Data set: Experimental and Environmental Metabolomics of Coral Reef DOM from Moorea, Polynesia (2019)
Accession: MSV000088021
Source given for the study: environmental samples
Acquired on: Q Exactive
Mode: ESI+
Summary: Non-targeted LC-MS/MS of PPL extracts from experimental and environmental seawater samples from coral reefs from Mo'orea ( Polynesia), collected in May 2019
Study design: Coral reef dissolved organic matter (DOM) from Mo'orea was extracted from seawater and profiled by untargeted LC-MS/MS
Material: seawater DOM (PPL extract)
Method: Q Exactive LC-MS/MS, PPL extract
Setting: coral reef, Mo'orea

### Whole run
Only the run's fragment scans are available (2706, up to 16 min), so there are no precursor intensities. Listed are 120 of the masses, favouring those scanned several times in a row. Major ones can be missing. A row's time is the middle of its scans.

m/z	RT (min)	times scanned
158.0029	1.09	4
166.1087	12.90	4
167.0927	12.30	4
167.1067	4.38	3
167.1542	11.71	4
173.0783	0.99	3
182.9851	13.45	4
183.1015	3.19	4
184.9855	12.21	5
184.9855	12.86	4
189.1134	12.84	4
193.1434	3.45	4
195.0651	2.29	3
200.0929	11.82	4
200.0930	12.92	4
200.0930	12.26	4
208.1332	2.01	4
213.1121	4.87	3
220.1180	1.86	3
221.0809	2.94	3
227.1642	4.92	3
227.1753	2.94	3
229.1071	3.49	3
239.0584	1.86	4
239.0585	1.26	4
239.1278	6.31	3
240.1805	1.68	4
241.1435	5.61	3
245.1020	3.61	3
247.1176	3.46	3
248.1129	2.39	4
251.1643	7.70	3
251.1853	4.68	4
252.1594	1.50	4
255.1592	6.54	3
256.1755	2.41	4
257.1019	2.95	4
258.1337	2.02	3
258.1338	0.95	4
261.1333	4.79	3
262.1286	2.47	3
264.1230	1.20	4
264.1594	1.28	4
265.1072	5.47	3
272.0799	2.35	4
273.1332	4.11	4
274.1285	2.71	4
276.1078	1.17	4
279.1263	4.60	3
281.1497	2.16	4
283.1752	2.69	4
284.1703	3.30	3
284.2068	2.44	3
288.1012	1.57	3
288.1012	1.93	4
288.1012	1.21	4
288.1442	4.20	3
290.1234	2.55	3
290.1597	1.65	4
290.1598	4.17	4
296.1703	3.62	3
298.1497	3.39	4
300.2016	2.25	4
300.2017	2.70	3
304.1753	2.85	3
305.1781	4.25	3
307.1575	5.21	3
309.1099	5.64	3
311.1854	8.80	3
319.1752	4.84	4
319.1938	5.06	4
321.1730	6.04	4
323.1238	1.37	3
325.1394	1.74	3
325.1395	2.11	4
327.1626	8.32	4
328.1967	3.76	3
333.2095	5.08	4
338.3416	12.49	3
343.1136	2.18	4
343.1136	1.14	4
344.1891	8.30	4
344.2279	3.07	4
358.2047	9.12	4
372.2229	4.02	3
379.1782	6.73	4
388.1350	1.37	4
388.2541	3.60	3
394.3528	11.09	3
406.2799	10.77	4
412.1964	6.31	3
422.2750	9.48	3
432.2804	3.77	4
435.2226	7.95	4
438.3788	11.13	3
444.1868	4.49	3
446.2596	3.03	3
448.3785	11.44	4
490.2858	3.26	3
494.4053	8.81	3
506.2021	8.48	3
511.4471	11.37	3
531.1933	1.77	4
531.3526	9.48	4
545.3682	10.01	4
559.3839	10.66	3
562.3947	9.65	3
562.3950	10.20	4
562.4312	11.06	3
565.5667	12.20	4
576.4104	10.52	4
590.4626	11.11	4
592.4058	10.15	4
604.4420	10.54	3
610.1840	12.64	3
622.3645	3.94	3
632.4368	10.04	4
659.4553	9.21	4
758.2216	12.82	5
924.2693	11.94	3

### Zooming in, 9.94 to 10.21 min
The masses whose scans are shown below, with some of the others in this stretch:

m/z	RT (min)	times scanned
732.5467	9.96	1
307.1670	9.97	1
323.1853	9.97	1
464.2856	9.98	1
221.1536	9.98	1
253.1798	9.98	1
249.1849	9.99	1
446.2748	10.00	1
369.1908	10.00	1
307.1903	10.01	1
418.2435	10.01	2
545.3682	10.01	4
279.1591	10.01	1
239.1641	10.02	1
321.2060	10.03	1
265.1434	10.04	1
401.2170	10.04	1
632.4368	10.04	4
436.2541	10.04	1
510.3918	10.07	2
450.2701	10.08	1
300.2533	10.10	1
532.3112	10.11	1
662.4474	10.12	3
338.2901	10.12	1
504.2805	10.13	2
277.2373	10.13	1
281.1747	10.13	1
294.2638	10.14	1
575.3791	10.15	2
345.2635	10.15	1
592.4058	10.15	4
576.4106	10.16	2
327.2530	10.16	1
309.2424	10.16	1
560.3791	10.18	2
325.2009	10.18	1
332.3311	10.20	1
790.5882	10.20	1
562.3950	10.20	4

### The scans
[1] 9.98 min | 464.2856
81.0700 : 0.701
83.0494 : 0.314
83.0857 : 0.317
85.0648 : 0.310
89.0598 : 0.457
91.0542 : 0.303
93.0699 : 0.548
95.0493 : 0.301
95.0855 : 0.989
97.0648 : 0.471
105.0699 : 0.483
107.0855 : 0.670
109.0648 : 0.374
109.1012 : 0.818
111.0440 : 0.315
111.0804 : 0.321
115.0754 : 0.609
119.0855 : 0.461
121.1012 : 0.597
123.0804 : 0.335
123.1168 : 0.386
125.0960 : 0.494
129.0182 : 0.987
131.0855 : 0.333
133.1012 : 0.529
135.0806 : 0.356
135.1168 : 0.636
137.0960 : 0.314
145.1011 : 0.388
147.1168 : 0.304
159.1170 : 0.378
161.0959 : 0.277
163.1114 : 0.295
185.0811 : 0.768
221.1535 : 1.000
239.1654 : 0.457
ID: Ion C22H42NO9+, likely [M+NH4]+ of C22H38O9; structure open. Confidence 0.82.
Fragment ions: 221.1535 = C14H21O2+; 185.0811 = C9H13O4+; 163.1114 = C11H15O+; 161.0959 = C11H13O+; 159.1170 = C12H15+; 147.1168 = C11H15+; 145.1011 = C11H13+; 137.0960 = C9H13O+; 135.1168 = C10H15+; 135.0806 = C9H11O+; 133.1012 = C10H13+; 131.0855 = C10H11+; 129.0182 = C5H5O4+; 125.0960 = C8H13O+; 123.1168 = C9H15+; 123.0804 = C8H11O+; 119.0855 = C9H11+; 115.0754 = C6H11O2+; 111.0804 = C7H11O+; 111.0440 = C6H7O2+; 109.1012 = C8H13+; 109.0648 = C7H9O+; 107.0855 = C8H11+; 105.0699 = C8H9+; 97.0648 = C6H9O+; 95.0855 = C7H11+; 95.0493 = C6H7O+; 93.0699 = C7H9+; 91.0542 = C7H7+; 89.0598 = C4H9O2+; 85.0648 = C5H9O+; 83.0857 = C6H11+; 83.0494 = C5H7O+; 81.0700 = C6H9+

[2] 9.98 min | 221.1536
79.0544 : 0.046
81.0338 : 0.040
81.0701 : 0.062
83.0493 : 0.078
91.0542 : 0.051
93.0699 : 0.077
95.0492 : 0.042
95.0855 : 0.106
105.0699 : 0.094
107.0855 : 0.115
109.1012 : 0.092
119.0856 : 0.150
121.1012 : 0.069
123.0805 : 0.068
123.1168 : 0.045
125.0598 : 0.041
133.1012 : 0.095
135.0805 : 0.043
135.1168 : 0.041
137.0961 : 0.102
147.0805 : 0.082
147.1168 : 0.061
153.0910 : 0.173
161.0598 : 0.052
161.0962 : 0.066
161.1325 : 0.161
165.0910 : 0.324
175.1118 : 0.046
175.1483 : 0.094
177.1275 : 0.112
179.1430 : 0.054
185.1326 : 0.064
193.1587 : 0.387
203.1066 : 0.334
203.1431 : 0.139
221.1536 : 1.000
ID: Composition C14H21O2+; not identified further. Confidence 1.00.
Fragment ions: 221.1536 = C14H21O2+ (precursor); 203.1431 = C14H19O+; 193.1587 = C13H21O+; 185.1326 = C14H17+; 179.1430 = C12H19O+; 177.1275 = C12H17O+; 175.1483 = C13H19+; 175.1118 = C12H15O+; 165.0910 = C10H13O2+; 161.1325 = C12H17+; 161.0962 = C11H13O+; 153.0910 = C9H13O2+; 147.1168 = C11H15+; 147.0805 = C10H11O+; 137.0961 = C9H13O+; 135.1168 = C10H15+; 135.0805 = C9H11O+; 133.1012 = C10H13+; 125.0598 = C7H9O2+; 123.1168 = C9H15+; 123.0805 = C8H11O+; 119.0856 = C9H11+; 109.1012 = C8H13+; 107.0855 = C8H11+; 105.0699 = C8H9+; 95.0855 = C7H11+; 95.0492 = C6H7O+; 93.0699 = C7H9+; 91.0542 = C7H7+; 83.0493 = C5H7O+; 81.0701 = C6H9+; 81.0338 = C5H5O+; 79.0544 = C6H7+

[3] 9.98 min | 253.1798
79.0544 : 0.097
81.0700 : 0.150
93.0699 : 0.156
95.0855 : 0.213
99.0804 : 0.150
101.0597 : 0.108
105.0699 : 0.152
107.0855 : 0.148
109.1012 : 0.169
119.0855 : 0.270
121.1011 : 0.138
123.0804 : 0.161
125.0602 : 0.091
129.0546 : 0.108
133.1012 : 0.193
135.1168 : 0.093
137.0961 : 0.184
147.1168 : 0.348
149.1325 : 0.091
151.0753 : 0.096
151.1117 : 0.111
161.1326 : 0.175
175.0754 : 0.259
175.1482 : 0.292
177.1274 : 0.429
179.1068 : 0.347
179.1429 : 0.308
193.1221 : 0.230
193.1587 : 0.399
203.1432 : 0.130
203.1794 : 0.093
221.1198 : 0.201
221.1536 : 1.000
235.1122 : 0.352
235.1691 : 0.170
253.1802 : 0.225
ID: Composition C15H25O3+; not identified further. Confidence 1.00.
Fragment ions: 253.1802 = C15H25O3+ (precursor); 235.1691 = C15H23O2+; 221.1536 = C14H21O2+; 203.1432 = C14H19O+; 193.1587 = C13H21O+; 193.1221 = C12H17O2+; 179.1429 = C12H19O+; 179.1068 = C11H15O2+; 177.1274 = C12H17O+; 175.1482 = C13H19+; 161.1326 = C12H17+; 151.1117 = C10H15O+; 151.0753 = C9H11O2+; 149.1325 = C11H17+; 147.1168 = C11H15+; 137.0961 = C9H13O+; 135.1168 = C10H15+; 133.1012 = C10H13+; 129.0546 = C6H9O3+; 125.0602 = C7H9O2+; 123.0804 = C8H11O+; 119.0855 = C9H11+; 109.1012 = C8H13+; 107.0855 = C8H11+; 105.0699 = C8H9+; 101.0597 = C5H9O2+; 99.0804 = C6H11O+; 95.0855 = C7H11+; 93.0699 = C7H9+; 81.0700 = C6H9+; 79.0544 = C6H7+

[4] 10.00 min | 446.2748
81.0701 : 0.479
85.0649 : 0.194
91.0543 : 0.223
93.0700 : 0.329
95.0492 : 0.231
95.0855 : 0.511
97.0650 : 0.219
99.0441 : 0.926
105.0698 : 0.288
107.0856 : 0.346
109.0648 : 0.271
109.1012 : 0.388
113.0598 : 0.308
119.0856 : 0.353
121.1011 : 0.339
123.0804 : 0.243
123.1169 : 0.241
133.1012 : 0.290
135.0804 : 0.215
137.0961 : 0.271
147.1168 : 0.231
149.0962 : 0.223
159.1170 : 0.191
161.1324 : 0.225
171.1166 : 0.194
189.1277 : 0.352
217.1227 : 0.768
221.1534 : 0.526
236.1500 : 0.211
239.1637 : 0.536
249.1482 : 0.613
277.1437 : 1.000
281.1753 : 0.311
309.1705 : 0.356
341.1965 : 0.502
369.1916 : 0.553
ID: Ion formula probably C22H40NO8+. Confidence 0.75.
Fragment ions: 369.1916 = C19H29O7+; 341.1965 = C18H29O6+; 281.1753 = C16H25O4+; 239.1637 = C14H23O3+; 236.1500 = C10H22NO5+; 221.1534 = C14H21O2+; 217.1227 = C14H17O2+; 189.1277 = C13H17O+; 171.1166 = C13H15+; 161.1324 = C12H17+; 159.1170 = C12H15+; 149.0962 = C10H13O+; 147.1168 = C11H15+; 137.0961 = C9H13O+; 135.0804 = C9H11O+; 133.1012 = C10H13+; 123.1169 = C9H15+; 123.0804 = C8H11O+; 119.0856 = C9H11+; 113.0598 = C6H9O2+; 109.1012 = C8H13+; 109.0648 = C7H9O+; 107.0856 = C8H11+; 105.0698 = C8H9+; 99.0441 = C5H7O2+; 97.0650 = C6H9O+; 95.0855 = C7H11+; 95.0492 = C6H7O+; 93.0700 = C7H9+; 91.0543 = C7H7+; 85.0649 = C5H9O+; 81.0701 = C6H9+

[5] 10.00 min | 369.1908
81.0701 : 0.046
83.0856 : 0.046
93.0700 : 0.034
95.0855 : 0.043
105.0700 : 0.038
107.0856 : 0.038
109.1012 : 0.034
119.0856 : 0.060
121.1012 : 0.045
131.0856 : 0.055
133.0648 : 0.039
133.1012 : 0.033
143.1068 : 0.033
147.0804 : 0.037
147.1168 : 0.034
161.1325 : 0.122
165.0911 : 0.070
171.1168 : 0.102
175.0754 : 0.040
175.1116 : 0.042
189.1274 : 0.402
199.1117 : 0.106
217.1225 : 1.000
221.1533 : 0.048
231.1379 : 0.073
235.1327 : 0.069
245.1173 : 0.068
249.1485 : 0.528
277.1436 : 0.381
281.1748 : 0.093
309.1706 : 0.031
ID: Composition C19H29O7+; not identified further. Confidence 1.00.
Fragment ions: 281.1748 = C16H25O4+; 277.1436 = C16H21O4+; 249.1485 = C15H21O3+; 235.1327 = C14H19O3+; 231.1379 = C15H19O2+; 221.1533 = C14H21O2+; 217.1225 = C14H17O2+; 199.1117 = C14H15O+; 189.1274 = C13H17O+; 175.1116 = C12H15O+; 175.0754 = C11H11O2+; 171.1168 = C13H15+; 165.0911 = C10H13O2+; 161.1325 = C12H17+; 131.0856 = C10H11+; 119.0856 = C9H11+; 95.0855 = C7H11+; 83.0856 = C6H11+; 81.0701 = C6H9+

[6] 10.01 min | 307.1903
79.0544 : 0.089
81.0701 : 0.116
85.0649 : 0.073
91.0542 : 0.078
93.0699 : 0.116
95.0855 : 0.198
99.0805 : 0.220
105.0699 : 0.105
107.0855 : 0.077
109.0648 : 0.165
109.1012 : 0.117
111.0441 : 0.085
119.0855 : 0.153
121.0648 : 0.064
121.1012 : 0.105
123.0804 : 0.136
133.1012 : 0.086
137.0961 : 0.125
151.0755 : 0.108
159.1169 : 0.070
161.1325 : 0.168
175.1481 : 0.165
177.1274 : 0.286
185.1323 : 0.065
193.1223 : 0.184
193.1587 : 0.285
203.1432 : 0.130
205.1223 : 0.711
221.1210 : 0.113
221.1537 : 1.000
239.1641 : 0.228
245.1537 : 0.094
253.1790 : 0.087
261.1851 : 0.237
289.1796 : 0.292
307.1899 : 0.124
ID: Composition C18H27O4+; not identified further. Confidence 0.97.
Fragment ions: 307.1899 = C18H27O4+ (precursor); 289.1796 = C18H25O3+; 261.1851 = C17H25O2+; 253.1790 = C15H25O3+; 245.1537 = C16H21O2+; 239.1641 = C14H23O3+; 221.1537 = C14H21O2+; 205.1223 = C13H17O2+; 203.1432 = C14H19O+; 193.1587 = C13H21O+; 193.1223 = C12H17O2+; 185.1323 = C14H17+; 177.1274 = C12H17O+; 175.1481 = C13H19+; 161.1325 = C12H17+; 159.1169 = C12H15+; 151.0755 = C9H11O2+; 137.0961 = C9H13O+; 133.1012 = C10H13+; 123.0804 = C8H11O+; 121.0648 = C8H9O+; 119.0855 = C9H11+; 111.0441 = C6H7O2+; 109.1012 = C8H13+; 109.0648 = C7H9O+; 107.0855 = C8H11+; 105.0699 = C8H9+; 99.0805 = C6H11O+; 95.0855 = C7H11+; 93.0699 = C7H9+; 91.0542 = C7H7+; 85.0649 = C5H9O+; 81.0701 = C6H9+; 79.0544 = C6H7+

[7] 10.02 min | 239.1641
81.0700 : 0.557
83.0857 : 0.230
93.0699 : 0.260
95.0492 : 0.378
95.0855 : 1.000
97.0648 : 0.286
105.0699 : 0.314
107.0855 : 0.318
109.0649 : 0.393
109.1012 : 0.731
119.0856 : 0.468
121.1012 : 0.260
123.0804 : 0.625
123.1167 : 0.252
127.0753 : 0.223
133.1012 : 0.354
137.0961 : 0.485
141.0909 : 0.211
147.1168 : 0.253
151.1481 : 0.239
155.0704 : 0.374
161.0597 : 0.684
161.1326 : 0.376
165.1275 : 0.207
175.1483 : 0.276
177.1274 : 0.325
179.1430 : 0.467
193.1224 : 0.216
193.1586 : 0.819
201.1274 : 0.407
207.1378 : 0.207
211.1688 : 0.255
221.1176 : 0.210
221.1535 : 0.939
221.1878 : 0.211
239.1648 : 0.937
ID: Composition C14H23O3+; not identified further. Confidence 0.98.
Fragment ions: 239.1648 = C14H23O3+ (precursor); 221.1535 = C14H21O2+; 211.1688 = C13H23O2+; 207.1378 = C13H19O2+; 193.1586 = C13H21O+; 193.1224 = C12H17O2+; 179.1430 = C12H19O+; 177.1274 = C12H17O+; 175.1483 = C13H19+; 165.1275 = C11H17O+; 161.1326 = C12H17+; 155.0704 = C8H11O3+; 151.1481 = C11H19+; 147.1168 = C11H15+; 141.0909 = C8H13O2+; 137.0961 = C9H13O+; 133.1012 = C10H13+; 127.0753 = C7H11O2+; 123.1167 = C9H15+; 123.0804 = C8H11O+; 119.0856 = C9H11+; 109.1012 = C8H13+; 109.0649 = C7H9O+; 107.0855 = C8H11+; 105.0699 = C8H9+; 97.0648 = C6H9O+; 95.0855 = C7H11+; 95.0492 = C6H7O+; 93.0699 = C7H9+; 83.0857 = C6H11+; 81.0700 = C6H9+

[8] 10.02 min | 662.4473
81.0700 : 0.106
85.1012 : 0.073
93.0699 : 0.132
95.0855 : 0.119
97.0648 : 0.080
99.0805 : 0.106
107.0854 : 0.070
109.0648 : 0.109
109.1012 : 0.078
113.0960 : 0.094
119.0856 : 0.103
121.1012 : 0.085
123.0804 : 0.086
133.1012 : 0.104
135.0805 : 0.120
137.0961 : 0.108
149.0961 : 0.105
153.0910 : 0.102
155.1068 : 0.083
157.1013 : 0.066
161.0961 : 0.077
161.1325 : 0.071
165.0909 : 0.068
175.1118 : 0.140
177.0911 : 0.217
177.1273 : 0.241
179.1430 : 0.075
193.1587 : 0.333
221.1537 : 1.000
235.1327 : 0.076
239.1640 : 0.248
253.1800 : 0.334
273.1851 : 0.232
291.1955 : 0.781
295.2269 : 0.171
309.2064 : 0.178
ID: Candidate ion formulas, none certain: C34H64NO11+ 0.78. The first would be C34H60O11 as [M+NH4]+. If C34H64NO11+: peaks explained: 309.2064 C18H29O4+, 295.2269 C18H31O3+, 291.1955 C18H27O3+, 273.1851 C18H25O2+, 253.1800 C15H25O3+, 239.1640 C14H23O3+, 235.1327 C14H19O3+, 221.1537 C14H21O2+, 193.1587 C13H21O+, 179.1430 C12H19O+, 177.1273 C12H17O+, 177.0911 C11H13O2+, 175.1118 C12H15O+, 165.0909 C10H13O2+, 161.1325 C12H17+, 161.0961 C11H13O+, 157.1013 C12H13+, 155.1068 C9H15O2+, 153.0910 C9H13O2+, 149.0961 C10H13O+, 137.0961 C9H13O+, 135.0805 C9H11O+, 133.1012 C10H13+, 123.0804 C8H11O+, 119.0856 C9H11+, 113.0960 C7H13O+, 109.1012 C8H13+, 109.0648 C7H9O+, 107.0854 C8H11+, 99.0805 C6H11O+, 97.0648 C6H9O+, 95.0855 C7H11+, 93.0699 C7H9+, 85.1012 C6H13+, 81.0700 C6H9+. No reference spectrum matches.

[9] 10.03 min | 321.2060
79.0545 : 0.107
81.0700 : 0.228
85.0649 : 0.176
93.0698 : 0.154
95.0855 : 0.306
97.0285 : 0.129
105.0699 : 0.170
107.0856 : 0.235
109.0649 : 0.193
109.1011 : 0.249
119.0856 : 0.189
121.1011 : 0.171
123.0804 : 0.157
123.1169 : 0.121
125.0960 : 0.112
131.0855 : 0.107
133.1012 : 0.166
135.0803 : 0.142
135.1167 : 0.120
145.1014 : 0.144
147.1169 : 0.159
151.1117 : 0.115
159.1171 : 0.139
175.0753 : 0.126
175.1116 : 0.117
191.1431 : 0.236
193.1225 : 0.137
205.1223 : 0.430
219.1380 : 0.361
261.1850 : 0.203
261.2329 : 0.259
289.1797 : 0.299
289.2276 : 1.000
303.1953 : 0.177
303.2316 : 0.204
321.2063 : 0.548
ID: Composition C19H29O4+; not identified further. Confidence 0.99.
Fragment ions: 321.2063 = C19H29O4+ (precursor); 303.1953 = C19H27O3+; 289.1797 = C18H25O3+; 261.1850 = C17H25O2+; 219.1380 = C14H19O2+; 205.1223 = C13H17O2+; 193.1225 = C12H17O2+; 191.1431 = C13H19O+; 175.1116 = C12H15O+; 175.0753 = C11H11O2+; 159.1171 = C12H15+; 151.1117 = C10H15O+; 147.1169 = C11H15+; 145.1014 = C11H13+; 135.1167 = C10H15+; 135.0803 = C9H11O+; 133.1012 = C10H13+; 131.0855 = C10H11+; 125.0960 = C8H13O+; 123.1169 = C9H15+; 123.0804 = C8H11O+; 119.0856 = C9H11+; 109.1011 = C8H13+; 109.0649 = C7H9O+; 107.0856 = C8H11+; 105.0699 = C8H9+; 97.0285 = C5H5O2+; 95.0855 = C7H11+; 93.0698 = C7H9+; 85.0649 = C5H9O+; 81.0700 = C6H9+; 79.0545 = C6H7+

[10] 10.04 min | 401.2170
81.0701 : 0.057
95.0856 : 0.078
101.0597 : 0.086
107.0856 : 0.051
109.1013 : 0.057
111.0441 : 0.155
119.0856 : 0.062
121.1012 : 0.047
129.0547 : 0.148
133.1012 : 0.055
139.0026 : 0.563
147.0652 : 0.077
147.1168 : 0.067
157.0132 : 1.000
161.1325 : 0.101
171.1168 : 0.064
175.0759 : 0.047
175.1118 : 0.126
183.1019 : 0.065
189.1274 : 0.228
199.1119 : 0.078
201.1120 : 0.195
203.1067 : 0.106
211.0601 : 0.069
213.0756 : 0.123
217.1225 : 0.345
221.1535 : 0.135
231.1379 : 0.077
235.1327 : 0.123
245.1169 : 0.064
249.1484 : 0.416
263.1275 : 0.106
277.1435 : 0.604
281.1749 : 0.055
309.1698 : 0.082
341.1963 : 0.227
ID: Ion C20H33O8+, likely [M+H]+ of C20H32O8; structure open. Confidence 0.82.
Fragment ions: 341.1963 = C18H29O6+; 309.1698 = C17H25O5+; 281.1749 = C16H25O4+; 249.1484 = C15H21O3+; 235.1327 = C14H19O3+; 221.1535 = C14H21O2+; 217.1225 = C14H17O2+; 213.0756 = C10H13O5+; 211.0601 = C10H11O5+; 203.1067 = C13H15O2+; 201.1120 = C10H17O4+; 199.1119 = C14H15O+; 189.1274 = C13H17O+; 183.1019 = C10H15O3+; 175.1118 = C12H15O+; 175.0759 = C11H11O2+; 171.1168 = C13H15+; 161.1325 = C12H17+; 157.0132 = C6H5O5+; 147.1168 = C11H15+; 147.0652 = C6H11O4+; 133.1012 = C10H13+; 129.0547 = C6H9O3+; 119.0856 = C9H11+; 111.0441 = C6H7O2+; 109.1013 = C8H13+; 107.0856 = C8H11+; 101.0597 = C5H9O2+; 95.0856 = C7H11+; 81.0701 = C6H9+

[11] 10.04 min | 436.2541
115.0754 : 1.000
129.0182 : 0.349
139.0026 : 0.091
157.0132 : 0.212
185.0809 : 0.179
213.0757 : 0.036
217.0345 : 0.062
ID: [M+NH4]+ of C20H34O9; a weak lead is CCCCOC(=O)COC(=O)CC(O)(CC(=O)OCCCC)C(=O)OCCCC or something close to it. Confidence 0.52.
Fragment ions: 217.0345 = C8H9O7+; 185.0809 = C9H13O4+; 157.0132 = C6H5O5+; 129.0182 = C5H5O4+; 115.0754 = C6H11O2+

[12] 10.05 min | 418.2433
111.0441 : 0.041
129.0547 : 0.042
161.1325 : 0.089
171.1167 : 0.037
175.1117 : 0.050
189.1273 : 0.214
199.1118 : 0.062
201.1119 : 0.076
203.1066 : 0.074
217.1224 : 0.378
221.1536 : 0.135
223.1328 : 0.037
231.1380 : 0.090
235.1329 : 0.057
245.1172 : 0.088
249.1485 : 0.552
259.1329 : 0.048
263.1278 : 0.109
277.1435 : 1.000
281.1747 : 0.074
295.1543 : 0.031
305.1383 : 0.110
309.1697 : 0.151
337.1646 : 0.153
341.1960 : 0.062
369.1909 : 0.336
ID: Ion C20H36NO8+, likely [M+NH4]+ of C20H32O8; structure open. Much of the strong signal is not assigned to this ion.

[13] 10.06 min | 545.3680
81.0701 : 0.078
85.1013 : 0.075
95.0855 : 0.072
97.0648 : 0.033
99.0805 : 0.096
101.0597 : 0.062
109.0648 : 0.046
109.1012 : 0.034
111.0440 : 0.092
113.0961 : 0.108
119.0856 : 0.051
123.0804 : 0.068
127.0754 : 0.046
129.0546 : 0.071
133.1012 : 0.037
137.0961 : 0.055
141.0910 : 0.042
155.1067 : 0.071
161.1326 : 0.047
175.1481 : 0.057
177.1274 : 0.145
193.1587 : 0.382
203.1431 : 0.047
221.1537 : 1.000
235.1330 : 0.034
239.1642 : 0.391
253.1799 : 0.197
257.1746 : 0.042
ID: Ion formula probably C29H53O9+. Confidence 0.56.
Fragment ions: 257.1746 = C14H25O4+; 253.1799 = C15H25O3+; 239.1642 = C14H23O3+; 221.1537 = C14H21O2+; 203.1431 = C14H19O+; 193.1587 = C13H21O+; 177.1274 = C12H17O+; 175.1481 = C13H19+; 161.1326 = C12H17+; 155.1067 = C9H15O2+; 141.0910 = C8H13O2+; 137.0961 = C9H13O+; 129.0546 = C6H9O3+; 127.0754 = C7H11O2+; 123.0804 = C8H11O+; 119.0856 = C9H11+; 113.0961 = C7H13O+; 111.0440 = C6H7O2+; 109.0648 = C7H9O+; 101.0597 = C5H9O2+; 99.0805 = C6H11O+; 95.0855 = C7H11+; 85.1013 = C6H13+; 81.0701 = C6H9+

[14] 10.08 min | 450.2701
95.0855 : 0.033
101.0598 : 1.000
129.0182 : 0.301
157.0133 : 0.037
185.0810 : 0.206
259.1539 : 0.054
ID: Ion C21H40NO9+, likely [M+NH4]+ of C21H36O9; structure open. Confidence 0.83.
Fragment ions: 259.1539 = C13H23O5+; 185.0810 = C9H13O4+; 129.0182 = C5H5O4+; 101.0598 = C5H9O2+

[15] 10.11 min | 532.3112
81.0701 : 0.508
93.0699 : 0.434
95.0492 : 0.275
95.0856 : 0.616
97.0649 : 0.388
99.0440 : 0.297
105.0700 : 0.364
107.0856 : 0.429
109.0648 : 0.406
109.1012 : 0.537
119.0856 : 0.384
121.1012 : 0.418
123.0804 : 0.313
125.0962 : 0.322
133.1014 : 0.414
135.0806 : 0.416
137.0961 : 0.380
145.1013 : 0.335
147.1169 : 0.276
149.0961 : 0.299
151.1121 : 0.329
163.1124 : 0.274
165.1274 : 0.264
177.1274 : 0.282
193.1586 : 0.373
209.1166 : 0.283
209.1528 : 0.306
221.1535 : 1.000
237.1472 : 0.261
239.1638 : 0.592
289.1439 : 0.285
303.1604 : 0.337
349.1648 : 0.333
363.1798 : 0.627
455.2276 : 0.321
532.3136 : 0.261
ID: Ion formula probably C26H46NO10+. This scan alone may not settle the call. Confidence 0.77.
Fragment ions: 532.3136 = C26H46NO10+ (precursor); 455.2276 = C23H35O9+; 289.1439 = C17H21O4+; 239.1638 = C14H23O3+; 221.1535 = C14H21O2+; 209.1528 = C13H21O2+; 209.1166 = C12H17O3+; 193.1586 = C13H21O+; 177.1274 = C12H17O+; 165.1274 = C11H17O+; 163.1124 = C11H15O+; 151.1121 = C10H15O+; 149.0961 = C10H13O+; 147.1169 = C11H15+; 145.1013 = C11H13+; 137.0961 = C9H13O+; 135.0806 = C9H11O+; 133.1014 = C10H13+; 125.0962 = C8H13O+; 123.0804 = C8H11O+; 119.0856 = C9H11+; 109.1012 = C8H13+; 109.0648 = C7H9O+; 107.0856 = C8H11+; 105.0700 = C8H9+; 99.0440 = C5H7O2+; 97.0649 = C6H9O+; 95.0856 = C7H11+; 95.0492 = C6H7O+; 93.0699 = C7H9+; 81.0701 = C6H9+

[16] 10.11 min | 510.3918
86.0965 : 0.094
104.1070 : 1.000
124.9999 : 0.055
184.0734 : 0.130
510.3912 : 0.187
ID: Probably LPC O-18:0, C26H56NO6P, as [M+H]+. Confidence 0.76.
Fragment ions: 510.3912 = C26H57NO6P+ (precursor); 184.0734 = C5H15NO4P+; 124.9999 = C2H6O4P+; 104.1070 = C5H14NO+; 86.0965 = C5H12N+

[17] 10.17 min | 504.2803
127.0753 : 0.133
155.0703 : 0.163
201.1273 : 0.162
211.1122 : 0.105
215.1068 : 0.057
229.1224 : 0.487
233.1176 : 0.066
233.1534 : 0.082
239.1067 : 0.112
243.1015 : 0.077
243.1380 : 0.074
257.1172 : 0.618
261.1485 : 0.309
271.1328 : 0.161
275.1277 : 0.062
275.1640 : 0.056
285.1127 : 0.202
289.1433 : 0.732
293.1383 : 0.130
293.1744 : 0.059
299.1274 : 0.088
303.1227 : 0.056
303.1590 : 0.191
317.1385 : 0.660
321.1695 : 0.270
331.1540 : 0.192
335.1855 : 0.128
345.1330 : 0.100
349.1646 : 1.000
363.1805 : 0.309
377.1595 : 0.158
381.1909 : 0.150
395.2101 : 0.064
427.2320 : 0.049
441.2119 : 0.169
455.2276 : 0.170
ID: Composition C24H42NO10+; not identified further. This scan alone may not settle the call. Much of the strong signal is not assigned to this ion.

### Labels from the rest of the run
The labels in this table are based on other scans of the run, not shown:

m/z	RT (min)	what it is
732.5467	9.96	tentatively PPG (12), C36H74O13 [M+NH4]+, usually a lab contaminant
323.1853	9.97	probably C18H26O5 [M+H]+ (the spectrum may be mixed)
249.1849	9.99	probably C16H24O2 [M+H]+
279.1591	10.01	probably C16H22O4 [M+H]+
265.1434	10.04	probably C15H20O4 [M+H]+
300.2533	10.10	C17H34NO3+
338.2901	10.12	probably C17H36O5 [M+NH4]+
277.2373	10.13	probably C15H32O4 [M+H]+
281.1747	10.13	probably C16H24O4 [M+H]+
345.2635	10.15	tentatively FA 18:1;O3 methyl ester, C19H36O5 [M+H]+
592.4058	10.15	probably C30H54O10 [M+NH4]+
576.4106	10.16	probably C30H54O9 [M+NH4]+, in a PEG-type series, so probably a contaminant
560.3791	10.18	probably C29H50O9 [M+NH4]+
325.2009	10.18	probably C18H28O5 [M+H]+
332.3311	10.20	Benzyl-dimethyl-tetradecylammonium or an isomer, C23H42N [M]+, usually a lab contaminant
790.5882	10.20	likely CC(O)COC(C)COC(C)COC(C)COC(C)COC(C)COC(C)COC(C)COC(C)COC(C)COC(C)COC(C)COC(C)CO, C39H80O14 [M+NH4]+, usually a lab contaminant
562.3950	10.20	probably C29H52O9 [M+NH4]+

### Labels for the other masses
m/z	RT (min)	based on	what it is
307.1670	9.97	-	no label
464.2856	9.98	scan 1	probably C22H38O9 [M+NH4]+
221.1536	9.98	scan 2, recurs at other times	C14H21O2+ (perhaps background, or a peak's tail)
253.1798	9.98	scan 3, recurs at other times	C15H25O3+ (perhaps background, or a peak's tail)
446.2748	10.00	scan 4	tentatively C22H40NO8+
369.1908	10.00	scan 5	C19H29O7+
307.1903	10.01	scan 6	C18H27O4+
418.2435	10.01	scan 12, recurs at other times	probably C20H32O8 [M+NH4]+ (the spectrum may be mixed) (perhaps background, or a peak's tail)
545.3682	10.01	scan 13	tentatively C29H53O9+
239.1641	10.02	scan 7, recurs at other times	C14H23O3+ (perhaps background, or a peak's tail)
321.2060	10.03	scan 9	C19H29O4+
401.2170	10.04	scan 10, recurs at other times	probably C20H32O8 [M+H]+ (perhaps background, or a peak's tail)
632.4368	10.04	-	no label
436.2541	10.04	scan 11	tentatively CCCCOC(=O)COC(=O)CC(O)(CC(=O)OCCCC)C(=O)OCCCC or an isomer, C20H34O9 [M+NH4]+, usually a lab contaminant
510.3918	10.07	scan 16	likely LPC O-18:0, C26H56NO6P [M+H]+
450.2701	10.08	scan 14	probably C21H36O9 [M+NH4]+
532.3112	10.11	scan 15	tentatively C26H46NO10+
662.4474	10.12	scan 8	no label
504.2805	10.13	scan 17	probably C24H42NO10+ (the spectrum may be mixed)
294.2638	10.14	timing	probably [M+NH4]+ of the molecule that gives 277.2373 (C15H32O4)
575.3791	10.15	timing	probably [M+H]+ of the molecule that gives 592.4058 (C30H54O10)
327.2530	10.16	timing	probably [M+H-H2O]+ of the molecule that gives 345.2635 (tentatively FA 18:1;O3 methyl ester)
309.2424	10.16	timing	probably [M+H-2H2O]+ of the molecule that gives 345.2635 (tentatively FA 18:1;O3 methyl ester)

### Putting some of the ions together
- At 10.13 min, 2 masses probably come from one molecule, C15H32O4: 277.2373 [M+H]+ and 294.2638 [M+NH4]+.
- At 10.15 min, 3 masses probably come from one molecule, tentatively FA 18:1;O3 methyl ester (C19H36O5): 345.2635 [M+H]+, 327.2530 [M+H-H2O]+ and 309.2424 [M+H-2H2O]+.
- At 10.15 min, 2 masses probably come from one molecule, C30H54O10: 592.4058 [M+NH4]+ and 575.3791 [M+H]+.